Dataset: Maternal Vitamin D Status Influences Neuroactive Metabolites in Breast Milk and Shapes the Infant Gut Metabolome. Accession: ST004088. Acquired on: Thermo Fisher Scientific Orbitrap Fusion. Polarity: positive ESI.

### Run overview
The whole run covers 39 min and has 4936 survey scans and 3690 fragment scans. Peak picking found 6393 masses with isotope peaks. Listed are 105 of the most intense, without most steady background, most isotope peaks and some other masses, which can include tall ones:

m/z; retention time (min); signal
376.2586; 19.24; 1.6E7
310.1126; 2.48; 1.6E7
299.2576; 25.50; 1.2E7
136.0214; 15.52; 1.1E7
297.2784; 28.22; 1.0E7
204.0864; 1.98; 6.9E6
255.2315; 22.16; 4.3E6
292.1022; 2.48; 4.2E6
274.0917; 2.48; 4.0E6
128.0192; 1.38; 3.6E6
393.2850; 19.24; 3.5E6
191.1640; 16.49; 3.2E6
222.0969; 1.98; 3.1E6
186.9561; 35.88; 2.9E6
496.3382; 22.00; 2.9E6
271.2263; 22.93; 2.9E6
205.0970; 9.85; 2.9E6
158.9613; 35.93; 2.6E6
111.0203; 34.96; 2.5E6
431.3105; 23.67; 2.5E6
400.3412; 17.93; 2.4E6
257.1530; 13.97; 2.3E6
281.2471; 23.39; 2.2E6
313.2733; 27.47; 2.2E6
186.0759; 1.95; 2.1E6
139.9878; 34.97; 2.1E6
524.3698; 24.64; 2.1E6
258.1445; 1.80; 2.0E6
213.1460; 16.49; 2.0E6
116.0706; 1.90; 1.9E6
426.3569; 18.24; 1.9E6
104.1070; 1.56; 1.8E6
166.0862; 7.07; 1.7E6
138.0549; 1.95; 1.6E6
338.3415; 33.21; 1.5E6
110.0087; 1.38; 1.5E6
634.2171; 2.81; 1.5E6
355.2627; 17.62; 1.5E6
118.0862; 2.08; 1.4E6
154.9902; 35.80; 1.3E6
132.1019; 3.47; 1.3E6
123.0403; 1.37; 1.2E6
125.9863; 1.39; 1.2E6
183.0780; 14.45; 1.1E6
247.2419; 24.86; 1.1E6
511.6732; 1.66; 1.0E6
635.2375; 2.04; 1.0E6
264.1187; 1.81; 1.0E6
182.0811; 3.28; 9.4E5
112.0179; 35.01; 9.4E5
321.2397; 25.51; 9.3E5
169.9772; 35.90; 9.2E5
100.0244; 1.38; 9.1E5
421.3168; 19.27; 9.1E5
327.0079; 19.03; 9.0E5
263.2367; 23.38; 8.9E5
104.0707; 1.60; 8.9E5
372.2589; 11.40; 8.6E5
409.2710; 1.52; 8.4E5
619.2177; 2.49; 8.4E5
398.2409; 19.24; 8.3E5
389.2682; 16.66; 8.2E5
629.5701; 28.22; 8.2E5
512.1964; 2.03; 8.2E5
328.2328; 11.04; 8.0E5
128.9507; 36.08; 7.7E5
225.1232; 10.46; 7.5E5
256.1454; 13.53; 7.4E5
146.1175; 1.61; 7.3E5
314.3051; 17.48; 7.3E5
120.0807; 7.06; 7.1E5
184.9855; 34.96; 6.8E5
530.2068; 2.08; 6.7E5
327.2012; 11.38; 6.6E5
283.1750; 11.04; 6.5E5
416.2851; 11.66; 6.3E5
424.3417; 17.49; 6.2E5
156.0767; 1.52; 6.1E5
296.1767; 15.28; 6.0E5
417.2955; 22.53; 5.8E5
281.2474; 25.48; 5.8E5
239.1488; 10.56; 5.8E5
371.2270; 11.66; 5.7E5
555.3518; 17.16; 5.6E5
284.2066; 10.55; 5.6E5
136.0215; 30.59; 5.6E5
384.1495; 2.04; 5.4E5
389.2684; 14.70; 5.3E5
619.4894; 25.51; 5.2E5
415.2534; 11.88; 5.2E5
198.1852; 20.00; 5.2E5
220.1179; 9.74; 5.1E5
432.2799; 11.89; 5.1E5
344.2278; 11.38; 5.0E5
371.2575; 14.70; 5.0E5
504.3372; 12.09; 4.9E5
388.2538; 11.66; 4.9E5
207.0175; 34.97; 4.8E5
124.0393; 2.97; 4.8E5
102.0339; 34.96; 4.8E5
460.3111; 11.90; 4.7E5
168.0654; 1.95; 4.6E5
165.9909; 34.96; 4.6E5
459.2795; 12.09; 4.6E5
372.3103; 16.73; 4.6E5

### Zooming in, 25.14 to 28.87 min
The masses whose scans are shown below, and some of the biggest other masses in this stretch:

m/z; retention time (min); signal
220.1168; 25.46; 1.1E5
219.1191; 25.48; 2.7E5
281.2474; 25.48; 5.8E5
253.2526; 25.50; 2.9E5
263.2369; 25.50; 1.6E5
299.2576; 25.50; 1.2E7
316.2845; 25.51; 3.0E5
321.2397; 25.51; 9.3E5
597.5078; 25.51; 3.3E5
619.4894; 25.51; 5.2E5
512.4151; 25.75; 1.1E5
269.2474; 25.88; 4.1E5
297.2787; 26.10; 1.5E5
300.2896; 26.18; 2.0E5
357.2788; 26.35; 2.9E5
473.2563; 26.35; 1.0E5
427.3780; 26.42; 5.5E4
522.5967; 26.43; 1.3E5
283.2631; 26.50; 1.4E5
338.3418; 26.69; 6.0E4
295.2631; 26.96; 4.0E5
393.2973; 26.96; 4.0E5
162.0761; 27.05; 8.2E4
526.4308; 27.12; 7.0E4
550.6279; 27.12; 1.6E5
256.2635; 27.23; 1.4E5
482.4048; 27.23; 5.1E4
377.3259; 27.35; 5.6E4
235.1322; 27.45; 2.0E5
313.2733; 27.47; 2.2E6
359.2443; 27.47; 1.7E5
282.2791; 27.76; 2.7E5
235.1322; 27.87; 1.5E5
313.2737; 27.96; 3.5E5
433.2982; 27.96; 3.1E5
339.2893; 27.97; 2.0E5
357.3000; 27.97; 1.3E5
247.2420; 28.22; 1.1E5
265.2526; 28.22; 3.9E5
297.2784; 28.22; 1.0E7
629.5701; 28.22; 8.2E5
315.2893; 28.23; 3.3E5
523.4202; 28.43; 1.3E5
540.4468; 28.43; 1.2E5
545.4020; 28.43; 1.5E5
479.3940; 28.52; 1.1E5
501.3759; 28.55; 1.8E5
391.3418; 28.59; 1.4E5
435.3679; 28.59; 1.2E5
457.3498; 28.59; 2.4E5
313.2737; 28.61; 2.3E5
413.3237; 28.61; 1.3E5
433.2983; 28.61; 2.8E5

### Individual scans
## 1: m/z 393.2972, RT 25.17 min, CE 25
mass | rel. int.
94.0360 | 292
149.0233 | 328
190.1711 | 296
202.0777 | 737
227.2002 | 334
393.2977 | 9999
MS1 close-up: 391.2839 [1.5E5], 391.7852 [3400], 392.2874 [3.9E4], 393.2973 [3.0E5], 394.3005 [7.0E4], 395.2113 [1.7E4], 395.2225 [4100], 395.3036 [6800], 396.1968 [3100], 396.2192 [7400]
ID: Tentative composition C22H42NaO4+.

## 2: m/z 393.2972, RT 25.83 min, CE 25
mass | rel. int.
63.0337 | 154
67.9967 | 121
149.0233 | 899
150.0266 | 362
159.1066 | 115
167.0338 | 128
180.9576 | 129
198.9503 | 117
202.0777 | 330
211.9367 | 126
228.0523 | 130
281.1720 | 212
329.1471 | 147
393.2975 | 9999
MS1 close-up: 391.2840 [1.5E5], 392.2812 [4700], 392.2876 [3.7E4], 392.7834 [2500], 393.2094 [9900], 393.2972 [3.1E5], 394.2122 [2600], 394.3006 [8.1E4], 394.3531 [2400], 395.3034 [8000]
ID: Tentative composition C22H42NaO4+.

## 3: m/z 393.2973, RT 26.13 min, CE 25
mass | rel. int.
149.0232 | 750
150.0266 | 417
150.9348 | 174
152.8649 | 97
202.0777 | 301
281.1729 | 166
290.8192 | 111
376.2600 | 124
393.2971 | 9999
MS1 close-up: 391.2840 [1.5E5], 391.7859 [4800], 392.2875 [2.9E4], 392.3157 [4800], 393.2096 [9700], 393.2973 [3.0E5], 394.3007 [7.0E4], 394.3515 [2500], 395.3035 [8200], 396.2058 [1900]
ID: Composition C22H42NaO4+; not identified further.

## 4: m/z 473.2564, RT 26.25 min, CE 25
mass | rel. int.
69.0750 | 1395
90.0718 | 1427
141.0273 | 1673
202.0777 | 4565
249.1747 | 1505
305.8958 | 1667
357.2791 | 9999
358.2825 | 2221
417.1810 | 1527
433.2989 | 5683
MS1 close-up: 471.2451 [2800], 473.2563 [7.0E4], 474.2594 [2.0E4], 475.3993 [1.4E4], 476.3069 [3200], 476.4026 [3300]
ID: Composition C24H41O7S+; not identified further.

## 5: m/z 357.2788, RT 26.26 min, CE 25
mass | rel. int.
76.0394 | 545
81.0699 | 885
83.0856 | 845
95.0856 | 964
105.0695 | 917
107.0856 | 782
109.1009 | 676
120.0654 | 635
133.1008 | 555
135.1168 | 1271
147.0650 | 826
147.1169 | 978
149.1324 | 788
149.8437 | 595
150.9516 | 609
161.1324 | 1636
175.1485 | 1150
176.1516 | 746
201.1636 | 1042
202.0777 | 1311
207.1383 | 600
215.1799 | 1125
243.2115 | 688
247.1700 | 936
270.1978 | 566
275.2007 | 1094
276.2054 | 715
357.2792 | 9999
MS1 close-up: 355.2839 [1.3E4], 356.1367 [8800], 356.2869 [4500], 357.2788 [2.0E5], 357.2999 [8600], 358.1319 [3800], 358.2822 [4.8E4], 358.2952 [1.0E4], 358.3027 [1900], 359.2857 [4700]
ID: Tentative composition C24H37O2+. (p = 0.83). Likely class: Steroids and steroid derivatives.
Peak assignments: 81.0699: C6H9+; 83.0856: C6H11+; 95.0856: C7H11+; 105.0695: C8H9+; 107.0856: C8H11+; 109.1009: C8H13+; 133.1008: C10H13+; 135.1168: C10H15+; 147.1169: C11H15+; 149.1324: C11H17+; 161.1324: C12H17+; 175.1485: C13H19+; 201.1636: C15H21+; 207.1383: C13H19O2+; 215.1799: C16H23+; 243.2115: C18H27+; 247.1700: C16H23O2+; 270.1978: C19H26O+•; 275.2007: C18H27O2+; 357.2792: C24H37O2+ (precursor)

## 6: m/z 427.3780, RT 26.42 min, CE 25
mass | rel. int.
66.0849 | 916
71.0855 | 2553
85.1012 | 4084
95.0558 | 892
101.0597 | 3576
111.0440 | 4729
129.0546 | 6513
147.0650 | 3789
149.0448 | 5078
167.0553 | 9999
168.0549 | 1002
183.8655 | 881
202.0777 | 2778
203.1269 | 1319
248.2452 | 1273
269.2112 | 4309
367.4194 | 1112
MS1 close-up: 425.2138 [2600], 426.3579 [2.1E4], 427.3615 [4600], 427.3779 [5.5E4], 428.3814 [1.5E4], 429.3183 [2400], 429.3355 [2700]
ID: Likely formula C26H50O4 ([M+H]+, ion C26H51O4+). (p = 0.97). Likely class: Fatty Acyls.
Peak assignments: 71.0855: C5H11+; 85.1012: C6H13+; 101.0597: C5H9O2+; 111.0440: C6H7O2+; 129.0546: C6H9O3+; 147.0650: C6H11O4+; 203.1269: C10H19O4+; 269.2112: C16H29O3+
Candidates for C26H50O4 [M+H]+, with the chance of each: 13% bis(8-methylnonyl) hexanedioate, CC(C)CCCCCCCOC(=O)CCCCC(=O)OCCCCCCCC(C)C; 5% didecyl hexanedioate, CCCCCCCCCCOC(=O)CCCCC(=O)OCCCCCCCCCC; 4% CC(C)CCCC(C)CCOC(=O)CCCCC(=O)OCCC(C)CCCC(C)C (in silico); 4% bis(5-methyl-2-propan-2-ylhexyl) hexanedioate, CC(C)CCC(COC(=O)CCCCC(=O)OCC(CCC(C)C)C(C)C)C(C)C; 4% bis(2-ethyloctyl) hexanedioate, CCCCCCC(CC)COC(=O)CCCCC(=O)OCC(CC)CCCCCC; 70% not listed

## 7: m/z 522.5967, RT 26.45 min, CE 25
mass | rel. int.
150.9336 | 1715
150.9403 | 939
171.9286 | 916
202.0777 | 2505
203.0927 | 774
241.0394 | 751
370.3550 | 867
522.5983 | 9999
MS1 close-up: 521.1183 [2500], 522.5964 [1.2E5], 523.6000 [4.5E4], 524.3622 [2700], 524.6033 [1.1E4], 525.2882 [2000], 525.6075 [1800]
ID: Tentative composition C36H76N+.

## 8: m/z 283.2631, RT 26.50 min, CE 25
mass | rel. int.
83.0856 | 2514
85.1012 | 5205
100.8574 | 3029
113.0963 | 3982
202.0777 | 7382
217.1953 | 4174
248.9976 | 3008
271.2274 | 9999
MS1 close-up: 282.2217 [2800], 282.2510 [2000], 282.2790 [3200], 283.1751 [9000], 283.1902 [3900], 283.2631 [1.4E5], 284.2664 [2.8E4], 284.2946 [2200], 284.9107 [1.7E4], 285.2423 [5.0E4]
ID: Likely formula C18H34O2 ([M+H]+, ion C18H35O2+). Some main peaks are unassigned, so the spectrum may be mixed.

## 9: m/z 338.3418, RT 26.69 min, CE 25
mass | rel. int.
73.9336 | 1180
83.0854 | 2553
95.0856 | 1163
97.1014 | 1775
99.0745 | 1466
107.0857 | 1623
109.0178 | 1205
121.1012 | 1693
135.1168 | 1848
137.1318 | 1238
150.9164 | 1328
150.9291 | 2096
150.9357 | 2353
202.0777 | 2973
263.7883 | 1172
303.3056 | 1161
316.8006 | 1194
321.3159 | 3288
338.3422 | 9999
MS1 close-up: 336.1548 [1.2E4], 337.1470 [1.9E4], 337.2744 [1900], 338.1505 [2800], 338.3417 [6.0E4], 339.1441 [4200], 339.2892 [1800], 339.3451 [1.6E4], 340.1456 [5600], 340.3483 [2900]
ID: Composition C22H44NO+; not identified further. (p = 0.91).
Peak assignments: 83.0854: C6H11+; 95.0856: C7H11+; 97.1014: C7H13+; 107.0857: C8H11+; 121.1012: C9H13+; 135.1168: C10H15+; 137.1318: C10H17+; 303.3056: C22H39+; 321.3159: C22H41O+; 338.3422: C22H44NO+ (precursor)

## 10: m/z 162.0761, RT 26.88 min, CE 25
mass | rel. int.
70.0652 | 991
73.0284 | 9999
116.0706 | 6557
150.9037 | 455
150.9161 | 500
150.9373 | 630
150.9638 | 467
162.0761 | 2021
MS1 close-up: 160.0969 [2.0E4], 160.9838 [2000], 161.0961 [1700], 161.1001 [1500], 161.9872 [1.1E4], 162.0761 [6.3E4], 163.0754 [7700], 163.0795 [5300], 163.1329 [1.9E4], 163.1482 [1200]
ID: Composition C6H12NO4+; not identified further. (p = 0.99).
Peak assignments: 70.0652: C4H8N+; 73.0284: C3H5O2+; 116.0706: C5H10NO2+; 162.0761: C6H12NO4+ (precursor)

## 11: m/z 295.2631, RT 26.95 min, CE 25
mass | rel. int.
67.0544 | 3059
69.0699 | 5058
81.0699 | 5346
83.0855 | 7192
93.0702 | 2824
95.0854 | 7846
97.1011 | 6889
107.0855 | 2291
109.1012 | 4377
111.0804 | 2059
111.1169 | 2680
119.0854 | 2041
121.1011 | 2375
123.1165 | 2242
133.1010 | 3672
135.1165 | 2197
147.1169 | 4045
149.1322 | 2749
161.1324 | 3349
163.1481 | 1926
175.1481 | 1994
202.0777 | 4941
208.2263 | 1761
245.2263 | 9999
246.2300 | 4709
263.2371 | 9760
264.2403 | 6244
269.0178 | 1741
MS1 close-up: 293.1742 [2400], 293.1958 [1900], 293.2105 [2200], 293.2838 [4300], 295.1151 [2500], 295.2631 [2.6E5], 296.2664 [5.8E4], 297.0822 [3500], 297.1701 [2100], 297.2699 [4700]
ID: Composition C19H35O2+; not identified further. (p = 0.99). Likely class: Fatty Acyls.
Peak assignments: 67.0544: C5H7+; 69.0699: C5H9+; 81.0699: C6H9+; 83.0855: C6H11+; 93.0702: C7H9+; 95.0854: C7H11+; 97.1011: C7H13+; 107.0855: C8H11+; 109.1012: C8H13+; 111.0804: C7H11O+; 111.1169: C8H15+; 119.0854: C9H11+; 121.1011: C9H13+; 123.1165: C9H15+; 133.1010: C10H13+; 135.1165: C10H15+; 147.1169: C11H15+; 149.1322: C11H17+; 161.1324: C12H17+; 163.1481: C12H19+; 245.2263: C18H29+; 263.2371: C18H31O+

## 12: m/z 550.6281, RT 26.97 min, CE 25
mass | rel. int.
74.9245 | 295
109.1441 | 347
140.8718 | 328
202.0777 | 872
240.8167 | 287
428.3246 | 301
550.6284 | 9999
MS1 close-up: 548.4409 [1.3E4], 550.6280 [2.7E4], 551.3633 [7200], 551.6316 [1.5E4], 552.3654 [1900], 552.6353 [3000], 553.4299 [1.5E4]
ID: Tentative composition C38H80N+.

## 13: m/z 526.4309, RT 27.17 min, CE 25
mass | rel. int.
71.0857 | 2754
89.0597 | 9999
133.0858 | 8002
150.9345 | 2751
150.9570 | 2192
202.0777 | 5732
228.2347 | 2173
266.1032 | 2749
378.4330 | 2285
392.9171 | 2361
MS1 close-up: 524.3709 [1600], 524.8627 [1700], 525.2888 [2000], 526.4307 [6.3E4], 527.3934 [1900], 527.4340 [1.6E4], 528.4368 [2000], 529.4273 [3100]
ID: Tentative composition C27H60NO8+. (p = 0.59).
Peak assignments: 71.0857: C5H11+
Candidates for C27H56O8 [M+NH4]+, with the chance of each: 11% CCCCCCCCCCCCCOCCOCCOCCOCCOCCOCCOCCO; 3% CCCCCCCCOCCOCCOCCOCCOCCOCCOCCOCC(C)CC; 3% CCCCCCCCOCCOCCOCCOCCOCCOCCOCCOCCCCC; 83% not listed

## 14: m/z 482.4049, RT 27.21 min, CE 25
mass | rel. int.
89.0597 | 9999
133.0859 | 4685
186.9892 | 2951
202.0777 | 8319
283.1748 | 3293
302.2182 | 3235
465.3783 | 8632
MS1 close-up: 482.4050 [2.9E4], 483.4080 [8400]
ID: Likely formula C25H52O7 ([M+NH4]+, ion C25H56NO7+). (p = 0.93).
Peak assignments: 283.1748: C12H27O7+; 465.3783: C25H53O7+
Candidates for C25H52O7 [M+NH4]+, with the chance of each: 17% CCCCCCCCCCCCCOCCOCCOCCOCCOCCOCCO; 6% CCCCCCCCCCCC(C)OCCOCCOCCOCCOCCOCCO (in silico); 77% not listed

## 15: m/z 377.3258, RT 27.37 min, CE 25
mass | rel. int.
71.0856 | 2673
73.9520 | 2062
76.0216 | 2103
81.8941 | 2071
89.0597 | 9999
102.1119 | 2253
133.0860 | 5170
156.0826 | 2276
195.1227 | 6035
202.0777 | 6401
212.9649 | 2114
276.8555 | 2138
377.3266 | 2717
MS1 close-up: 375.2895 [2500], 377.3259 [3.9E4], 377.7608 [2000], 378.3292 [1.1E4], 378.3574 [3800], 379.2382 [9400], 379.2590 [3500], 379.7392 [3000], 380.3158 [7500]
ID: Tentative composition C21H45O5+. (p = 0.58).
Peak assignments: 71.0856: C5H11+; 195.1227: C8H19O5+; 377.3266: C21H45O5+ (precursor)
Candidates for C21H44O5 [M+H]+, with the chance of each: 39% 2-[2-[2-(2-tridecoxyethoxy)ethoxy]ethoxy]ethanol, CCCCCCCCCCCCCOCCOCCOCCOCCO; 61% not listed

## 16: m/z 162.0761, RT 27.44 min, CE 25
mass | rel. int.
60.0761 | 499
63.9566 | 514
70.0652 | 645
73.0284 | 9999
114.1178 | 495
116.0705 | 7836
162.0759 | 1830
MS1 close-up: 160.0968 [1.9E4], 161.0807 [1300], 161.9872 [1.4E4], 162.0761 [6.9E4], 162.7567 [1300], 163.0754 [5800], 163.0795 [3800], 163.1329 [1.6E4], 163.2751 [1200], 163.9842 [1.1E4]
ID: Composition C6H12NO4+; not identified further. (p = 0.99).
Peak assignments: 70.0652: C4H8N+; 73.0284: C3H5O2+; 116.0705: C5H10NO2+; 162.0759: C6H12NO4+ (precursor)

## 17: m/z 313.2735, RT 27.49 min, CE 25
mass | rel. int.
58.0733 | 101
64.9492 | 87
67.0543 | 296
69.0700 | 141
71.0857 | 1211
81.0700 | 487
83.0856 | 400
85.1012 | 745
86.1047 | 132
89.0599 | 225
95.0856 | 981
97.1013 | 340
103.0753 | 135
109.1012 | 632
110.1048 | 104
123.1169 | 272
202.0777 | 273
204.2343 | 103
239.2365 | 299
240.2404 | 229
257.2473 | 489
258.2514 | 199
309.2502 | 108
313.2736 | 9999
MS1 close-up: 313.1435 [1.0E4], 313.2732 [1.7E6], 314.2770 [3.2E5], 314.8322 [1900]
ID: Composition C19H37O3+; not identified further. (p = 1.00). Likely class: Glycerolipids.
Peak assignments: 67.0543: C5H7+; 69.0700: C5H9+; 71.0857: C5H11+; 81.0700: C6H9+; 83.0856: C6H11+; 85.1012: C6H13+; 95.0856: C7H11+; 97.1013: C7H13+; 103.0753: C5H11O2+; 109.1012: C8H13+; 123.1169: C9H15+; 239.2365: C16H31O+; 257.2473: C16H33O2+; 313.2736: C19H37O3+ (precursor)

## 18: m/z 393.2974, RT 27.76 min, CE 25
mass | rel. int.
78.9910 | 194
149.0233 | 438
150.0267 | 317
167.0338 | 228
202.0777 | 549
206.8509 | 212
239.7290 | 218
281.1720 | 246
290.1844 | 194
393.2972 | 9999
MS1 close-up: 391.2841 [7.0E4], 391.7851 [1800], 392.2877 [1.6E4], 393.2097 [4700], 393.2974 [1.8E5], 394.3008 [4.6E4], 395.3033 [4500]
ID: Tentative composition C22H42NaO4+.

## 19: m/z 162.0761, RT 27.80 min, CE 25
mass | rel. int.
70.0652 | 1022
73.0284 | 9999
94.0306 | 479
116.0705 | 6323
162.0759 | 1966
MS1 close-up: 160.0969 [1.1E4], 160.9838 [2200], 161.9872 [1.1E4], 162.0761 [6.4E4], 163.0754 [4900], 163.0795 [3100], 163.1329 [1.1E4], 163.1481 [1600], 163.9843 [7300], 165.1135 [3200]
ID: Composition C6H12NO4+; not identified further. (p = 0.99).
Peak assignments: 70.0652: C4H8N+; 73.0284: C3H5O2+; 116.0705: C5H10NO2+; 162.0759: C6H12NO4+ (precursor)

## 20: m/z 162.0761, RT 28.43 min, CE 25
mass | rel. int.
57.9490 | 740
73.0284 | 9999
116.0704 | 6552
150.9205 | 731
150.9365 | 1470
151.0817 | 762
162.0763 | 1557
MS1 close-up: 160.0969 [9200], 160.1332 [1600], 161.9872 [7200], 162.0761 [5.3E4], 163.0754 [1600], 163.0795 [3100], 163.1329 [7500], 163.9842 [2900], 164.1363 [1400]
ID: Composition C6H12NO4+; not identified further. (p = 0.99). Likely class: Carboxylic acids and derivatives.
Peak assignments: 73.0284: C3H5O2+; 116.0704: C5H10NO2+; 162.0763: C6H12NO4+ (precursor)

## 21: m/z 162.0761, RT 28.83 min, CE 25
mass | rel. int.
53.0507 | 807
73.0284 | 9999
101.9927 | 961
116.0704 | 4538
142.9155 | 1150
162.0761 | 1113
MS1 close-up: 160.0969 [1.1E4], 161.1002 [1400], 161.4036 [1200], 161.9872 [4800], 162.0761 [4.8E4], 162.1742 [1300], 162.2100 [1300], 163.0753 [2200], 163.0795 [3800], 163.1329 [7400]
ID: Composition C6H12NO4+; not identified further. (p = 0.99).
Peak assignments: 73.0284: C3H5O2+; 116.0704: C5H10NO2+; 162.0761: C6H12NO4+ (precursor)

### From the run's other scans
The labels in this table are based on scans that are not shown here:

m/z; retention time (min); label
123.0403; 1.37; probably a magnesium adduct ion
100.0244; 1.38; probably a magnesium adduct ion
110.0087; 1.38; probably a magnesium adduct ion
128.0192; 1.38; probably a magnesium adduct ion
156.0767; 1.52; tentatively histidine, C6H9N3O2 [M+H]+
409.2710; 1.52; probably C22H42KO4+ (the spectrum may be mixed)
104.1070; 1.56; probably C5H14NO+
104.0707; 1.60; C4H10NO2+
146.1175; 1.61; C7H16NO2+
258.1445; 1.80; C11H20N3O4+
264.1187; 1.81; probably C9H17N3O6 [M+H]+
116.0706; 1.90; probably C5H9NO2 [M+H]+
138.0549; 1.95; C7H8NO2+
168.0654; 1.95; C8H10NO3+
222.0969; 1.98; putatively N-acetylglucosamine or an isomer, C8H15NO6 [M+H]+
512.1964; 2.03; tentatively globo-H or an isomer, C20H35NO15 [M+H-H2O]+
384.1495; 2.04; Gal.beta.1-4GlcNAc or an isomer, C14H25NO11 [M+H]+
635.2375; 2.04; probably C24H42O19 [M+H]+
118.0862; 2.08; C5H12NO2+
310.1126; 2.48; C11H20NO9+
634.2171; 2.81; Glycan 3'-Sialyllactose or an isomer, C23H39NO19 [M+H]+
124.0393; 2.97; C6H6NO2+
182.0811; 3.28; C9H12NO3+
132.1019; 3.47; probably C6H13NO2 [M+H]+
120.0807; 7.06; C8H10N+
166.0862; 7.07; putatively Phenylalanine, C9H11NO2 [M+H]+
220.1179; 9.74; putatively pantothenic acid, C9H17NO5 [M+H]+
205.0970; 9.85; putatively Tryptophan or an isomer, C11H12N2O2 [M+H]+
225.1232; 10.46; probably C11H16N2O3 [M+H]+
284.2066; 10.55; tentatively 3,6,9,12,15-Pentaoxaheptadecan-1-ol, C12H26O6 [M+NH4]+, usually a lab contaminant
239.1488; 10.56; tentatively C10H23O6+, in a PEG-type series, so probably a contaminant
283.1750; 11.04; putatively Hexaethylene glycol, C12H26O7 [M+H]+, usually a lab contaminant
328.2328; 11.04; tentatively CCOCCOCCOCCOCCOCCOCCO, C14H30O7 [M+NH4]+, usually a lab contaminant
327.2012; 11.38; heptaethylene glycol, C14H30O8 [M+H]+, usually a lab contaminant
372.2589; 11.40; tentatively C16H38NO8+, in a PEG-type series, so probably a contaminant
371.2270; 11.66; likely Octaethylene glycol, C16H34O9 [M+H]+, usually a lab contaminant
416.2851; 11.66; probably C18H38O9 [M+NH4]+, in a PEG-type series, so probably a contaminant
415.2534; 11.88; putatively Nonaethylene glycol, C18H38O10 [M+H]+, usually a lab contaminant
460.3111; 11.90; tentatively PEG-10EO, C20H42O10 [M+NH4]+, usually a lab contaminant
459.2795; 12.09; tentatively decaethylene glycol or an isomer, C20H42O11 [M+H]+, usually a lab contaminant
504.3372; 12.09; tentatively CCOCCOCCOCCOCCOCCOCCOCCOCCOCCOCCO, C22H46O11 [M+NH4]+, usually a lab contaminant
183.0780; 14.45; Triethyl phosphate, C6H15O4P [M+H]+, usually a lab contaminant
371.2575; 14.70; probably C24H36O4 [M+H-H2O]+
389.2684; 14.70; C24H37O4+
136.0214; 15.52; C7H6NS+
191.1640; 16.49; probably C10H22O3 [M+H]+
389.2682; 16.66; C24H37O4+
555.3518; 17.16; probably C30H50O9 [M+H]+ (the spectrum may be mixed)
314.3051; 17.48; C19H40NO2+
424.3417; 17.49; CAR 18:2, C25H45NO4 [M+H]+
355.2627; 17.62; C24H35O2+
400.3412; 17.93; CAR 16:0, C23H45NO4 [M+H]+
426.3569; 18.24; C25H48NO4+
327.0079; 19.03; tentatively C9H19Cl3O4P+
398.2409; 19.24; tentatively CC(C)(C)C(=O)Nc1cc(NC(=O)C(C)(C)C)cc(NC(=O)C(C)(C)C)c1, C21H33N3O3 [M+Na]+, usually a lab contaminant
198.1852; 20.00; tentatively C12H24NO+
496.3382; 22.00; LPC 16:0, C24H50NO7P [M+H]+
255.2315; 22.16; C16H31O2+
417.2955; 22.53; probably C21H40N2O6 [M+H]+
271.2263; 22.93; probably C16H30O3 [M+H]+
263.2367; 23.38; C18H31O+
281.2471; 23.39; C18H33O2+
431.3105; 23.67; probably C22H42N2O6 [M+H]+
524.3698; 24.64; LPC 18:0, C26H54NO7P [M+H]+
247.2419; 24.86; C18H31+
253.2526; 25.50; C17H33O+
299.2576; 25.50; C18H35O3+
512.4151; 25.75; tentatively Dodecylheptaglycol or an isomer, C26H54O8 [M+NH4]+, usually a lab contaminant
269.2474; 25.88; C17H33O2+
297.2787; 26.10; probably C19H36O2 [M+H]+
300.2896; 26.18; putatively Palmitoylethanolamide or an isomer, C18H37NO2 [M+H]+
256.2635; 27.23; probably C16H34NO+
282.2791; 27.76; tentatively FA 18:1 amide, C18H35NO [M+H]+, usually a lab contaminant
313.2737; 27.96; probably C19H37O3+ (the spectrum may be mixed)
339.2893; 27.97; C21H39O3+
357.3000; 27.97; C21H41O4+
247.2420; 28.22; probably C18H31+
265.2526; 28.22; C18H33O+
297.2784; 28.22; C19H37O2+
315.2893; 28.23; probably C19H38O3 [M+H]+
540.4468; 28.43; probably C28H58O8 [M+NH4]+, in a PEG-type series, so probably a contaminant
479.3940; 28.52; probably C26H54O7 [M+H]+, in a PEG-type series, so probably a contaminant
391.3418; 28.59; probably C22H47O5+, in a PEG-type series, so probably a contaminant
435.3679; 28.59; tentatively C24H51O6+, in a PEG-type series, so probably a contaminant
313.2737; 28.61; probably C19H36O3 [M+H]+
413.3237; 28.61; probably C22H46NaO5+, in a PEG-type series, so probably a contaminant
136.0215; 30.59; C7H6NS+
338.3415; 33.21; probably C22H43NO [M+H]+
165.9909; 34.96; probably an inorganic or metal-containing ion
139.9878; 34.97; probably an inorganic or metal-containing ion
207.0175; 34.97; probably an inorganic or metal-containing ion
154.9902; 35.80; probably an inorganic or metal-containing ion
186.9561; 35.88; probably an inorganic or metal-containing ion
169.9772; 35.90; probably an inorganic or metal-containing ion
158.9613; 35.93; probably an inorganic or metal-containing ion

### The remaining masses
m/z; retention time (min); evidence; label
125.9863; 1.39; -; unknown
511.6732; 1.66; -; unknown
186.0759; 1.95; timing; probably [M+H-2H2O]+ of the molecule that gives 222.0969 (putatively N-acetylglucosamine or an isomer)
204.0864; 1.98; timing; probably [M+H-H2O]+ of the molecule that gives 222.0969 (putatively N-acetylglucosamine or an isomer)
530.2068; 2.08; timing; probably [M+H]+ of the molecule that gives 512.1964 (tentatively globo-H or an isomer)
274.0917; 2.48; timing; probably [M+H-2H2O]+ of the molecule that gives 310.1126 (C11H19NO9)
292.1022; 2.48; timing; probably [M+H-H2O]+ of the molecule that gives 310.1126 (C11H19NO9)
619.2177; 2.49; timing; probably [2M+H]+ of the molecule that gives 310.1126 (C11H19NO9)
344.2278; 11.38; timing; probably [M+NH4]+ of the molecule that gives 327.2012 (heptaethylene glycol), usually a lab contaminant
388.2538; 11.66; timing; probably [M+NH4]+ of the molecule that gives 371.2270 (likely Octaethylene glycol), usually a lab contaminant
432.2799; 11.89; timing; probably [M+NH4]+ of the molecule that gives 415.2534 (putatively Nonaethylene glycol), usually a lab contaminant
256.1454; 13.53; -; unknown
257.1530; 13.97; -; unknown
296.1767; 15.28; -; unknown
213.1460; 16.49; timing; probably [M+Na]+ of the molecule that gives 191.1640 (C10H22O3)
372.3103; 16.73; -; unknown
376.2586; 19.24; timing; probably [M+H]+ of the molecule that gives 398.2409 (C21H33N3O3), usually a lab contaminant
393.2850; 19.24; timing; probably [M+NH4]+ of the molecule that gives 398.2409 (C21H33N3O3), usually a lab contaminant
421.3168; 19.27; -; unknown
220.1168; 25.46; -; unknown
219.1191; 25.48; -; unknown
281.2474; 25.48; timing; probably [M+H-H2O]+ of the molecule that gives 299.2576 (C18H34O3)
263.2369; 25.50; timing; probably [M+H-2H2O]+ of the molecule that gives 299.2576 (C18H34O3)
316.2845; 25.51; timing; probably [M+NH4]+ of the molecule that gives 299.2576 (C18H34O3)
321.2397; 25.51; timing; probably [M+Na]+ of the molecule that gives 299.2576 (C18H34O3)
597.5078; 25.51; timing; probably [2M+H]+ of the molecule that gives 299.2576 (C18H34O3)
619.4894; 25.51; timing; probably [2M+Na]+ of the molecule that gives 299.2576 (C18H34O3)
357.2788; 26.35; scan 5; tentatively C24H37O2+
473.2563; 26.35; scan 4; probably C24H41O7S+
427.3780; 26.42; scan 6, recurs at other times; probably C26H50O4 [M+H]+ (perhaps background, or a peak's tail)
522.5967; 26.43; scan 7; tentatively C36H76N+
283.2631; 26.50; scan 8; probably C18H34O2 [M+H]+ (the spectrum may be mixed)
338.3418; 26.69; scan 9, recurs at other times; C22H44NO+ (perhaps background, or a peak's tail)
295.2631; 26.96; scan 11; C19H35O2+
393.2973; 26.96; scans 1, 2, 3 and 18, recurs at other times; tentatively C22H42NaO4+ (perhaps background, or a peak's tail)
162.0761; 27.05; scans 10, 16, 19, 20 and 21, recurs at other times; C6H12NO4+ (perhaps background, or a peak's tail)
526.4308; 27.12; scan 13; tentatively C27H60NO8+, in a PEG-type series, so probably a contaminant
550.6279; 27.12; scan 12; tentatively C38H80N+
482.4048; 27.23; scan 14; probably C25H52O7 [M+NH4]+, in a PEG-type series, so probably a contaminant
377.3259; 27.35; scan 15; tentatively C21H45O5+
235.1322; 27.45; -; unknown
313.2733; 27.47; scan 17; C19H37O3+
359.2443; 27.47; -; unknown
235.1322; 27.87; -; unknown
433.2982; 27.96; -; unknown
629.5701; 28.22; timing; probably [2M+H]+ of the molecule that gives 315.2893 (C19H38O3)
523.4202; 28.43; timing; probably [M+H]+ of the molecule that gives 540.4468 (C28H58O8), in a PEG-type series, so probably a contaminant
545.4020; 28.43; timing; probably [M+Na]+ of the molecule that gives 540.4468 (C28H58O8), in a PEG-type series, so probably a contaminant
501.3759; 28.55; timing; probably [M+Na]+ of the molecule that gives 479.3940 (C26H54O7), in a PEG-type series, so probably a contaminant
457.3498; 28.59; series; likely a PEG-type polymer or detergent, one of a series 44.026 Da apart in neutral mass
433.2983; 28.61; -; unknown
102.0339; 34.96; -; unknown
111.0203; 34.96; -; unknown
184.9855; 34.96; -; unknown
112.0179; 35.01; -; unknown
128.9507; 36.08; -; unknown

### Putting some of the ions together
- At 1.98 min, 3 masses probably come from one molecule, putatively N-acetylglucosamine or an isomer (C8H15NO6): 222.0969 [M+H]+, 204.0864 [M+H-H2O]+ and 186.0759 [M+H-2H2O]+.
- At 2.03 min, 2 masses probably come from one molecule, tentatively globo-H or an isomer (C20H35NO15): 512.1964 [M+H-H2O]+ and 530.2068 [M+H]+.
- At 2.48 min, 4 masses probably come from one molecule, C11H19NO9: 310.1126 [M+H]+, 292.1022 [M+H-H2O]+, 274.0917 [M+H-2H2O]+ and 619.2177 [2M+H]+.
- At 11.38 min, 2 masses probably come from one molecule, heptaethylene glycol (C14H30O8), usually a lab contaminant: 327.2012 [M+H]+ and 344.2278 [M+NH4]+.
- At 11.66 min, 2 masses probably come from one molecule, likely Octaethylene glycol (C16H34O9), usually a lab contaminant: 371.2270 [M+H]+ and 388.2538 [M+NH4]+.
- At 11.88 min, 2 masses probably come from one molecule, putatively Nonaethylene glycol (C18H38O10), usually a lab contaminant: 415.2534 [M+H]+ and 432.2799 [M+NH4]+.
- At 16.49 min, 2 masses probably come from one molecule, C10H22O3: 191.1640 [M+H]+ and 213.1460 [M+Na]+.
- At 19.24 min, 3 masses probably come from one molecule, tentatively CC(C)(C)C(=O)Nc1cc(NC(=O)C(C)(C)C)cc(NC(=O)C(C)(C)C)c1 (C21H33N3O3), usually a lab contaminant: 398.2409 [M+Na]+, 376.2586 [M+H]+ and 393.2850 [M+NH4]+.
- At 25.50 min, 7 masses probably come from one molecule, C18H34O3: 299.2576 [M+H]+, 321.2397 [M+Na]+, 316.2845 [M+NH4]+, 281.2474 [M+H-H2O]+, 263.2369 [M+H-2H2O]+, 597.5078 [2M+H]+ and 619.4894 [2M+Na]+.
- At 28.23 min, 2 masses probably come from one molecule, C19H38O3: 315.2893 [M+H]+ and 629.5701 [2M+H]+.
- At 28.43 min, 3 masses probably come from one molecule, C28H58O8, in a PEG-type series, so probably a contaminant: 540.4468 [M+NH4]+, 523.4202 [M+H]+ and 545.4020 [M+Na]+.
- At 28.52 min, 2 masses probably come from one molecule, C26H54O7, in a PEG-type series, so probably a contaminant: 479.3940 [M+H]+ and 501.3759 [M+Na]+.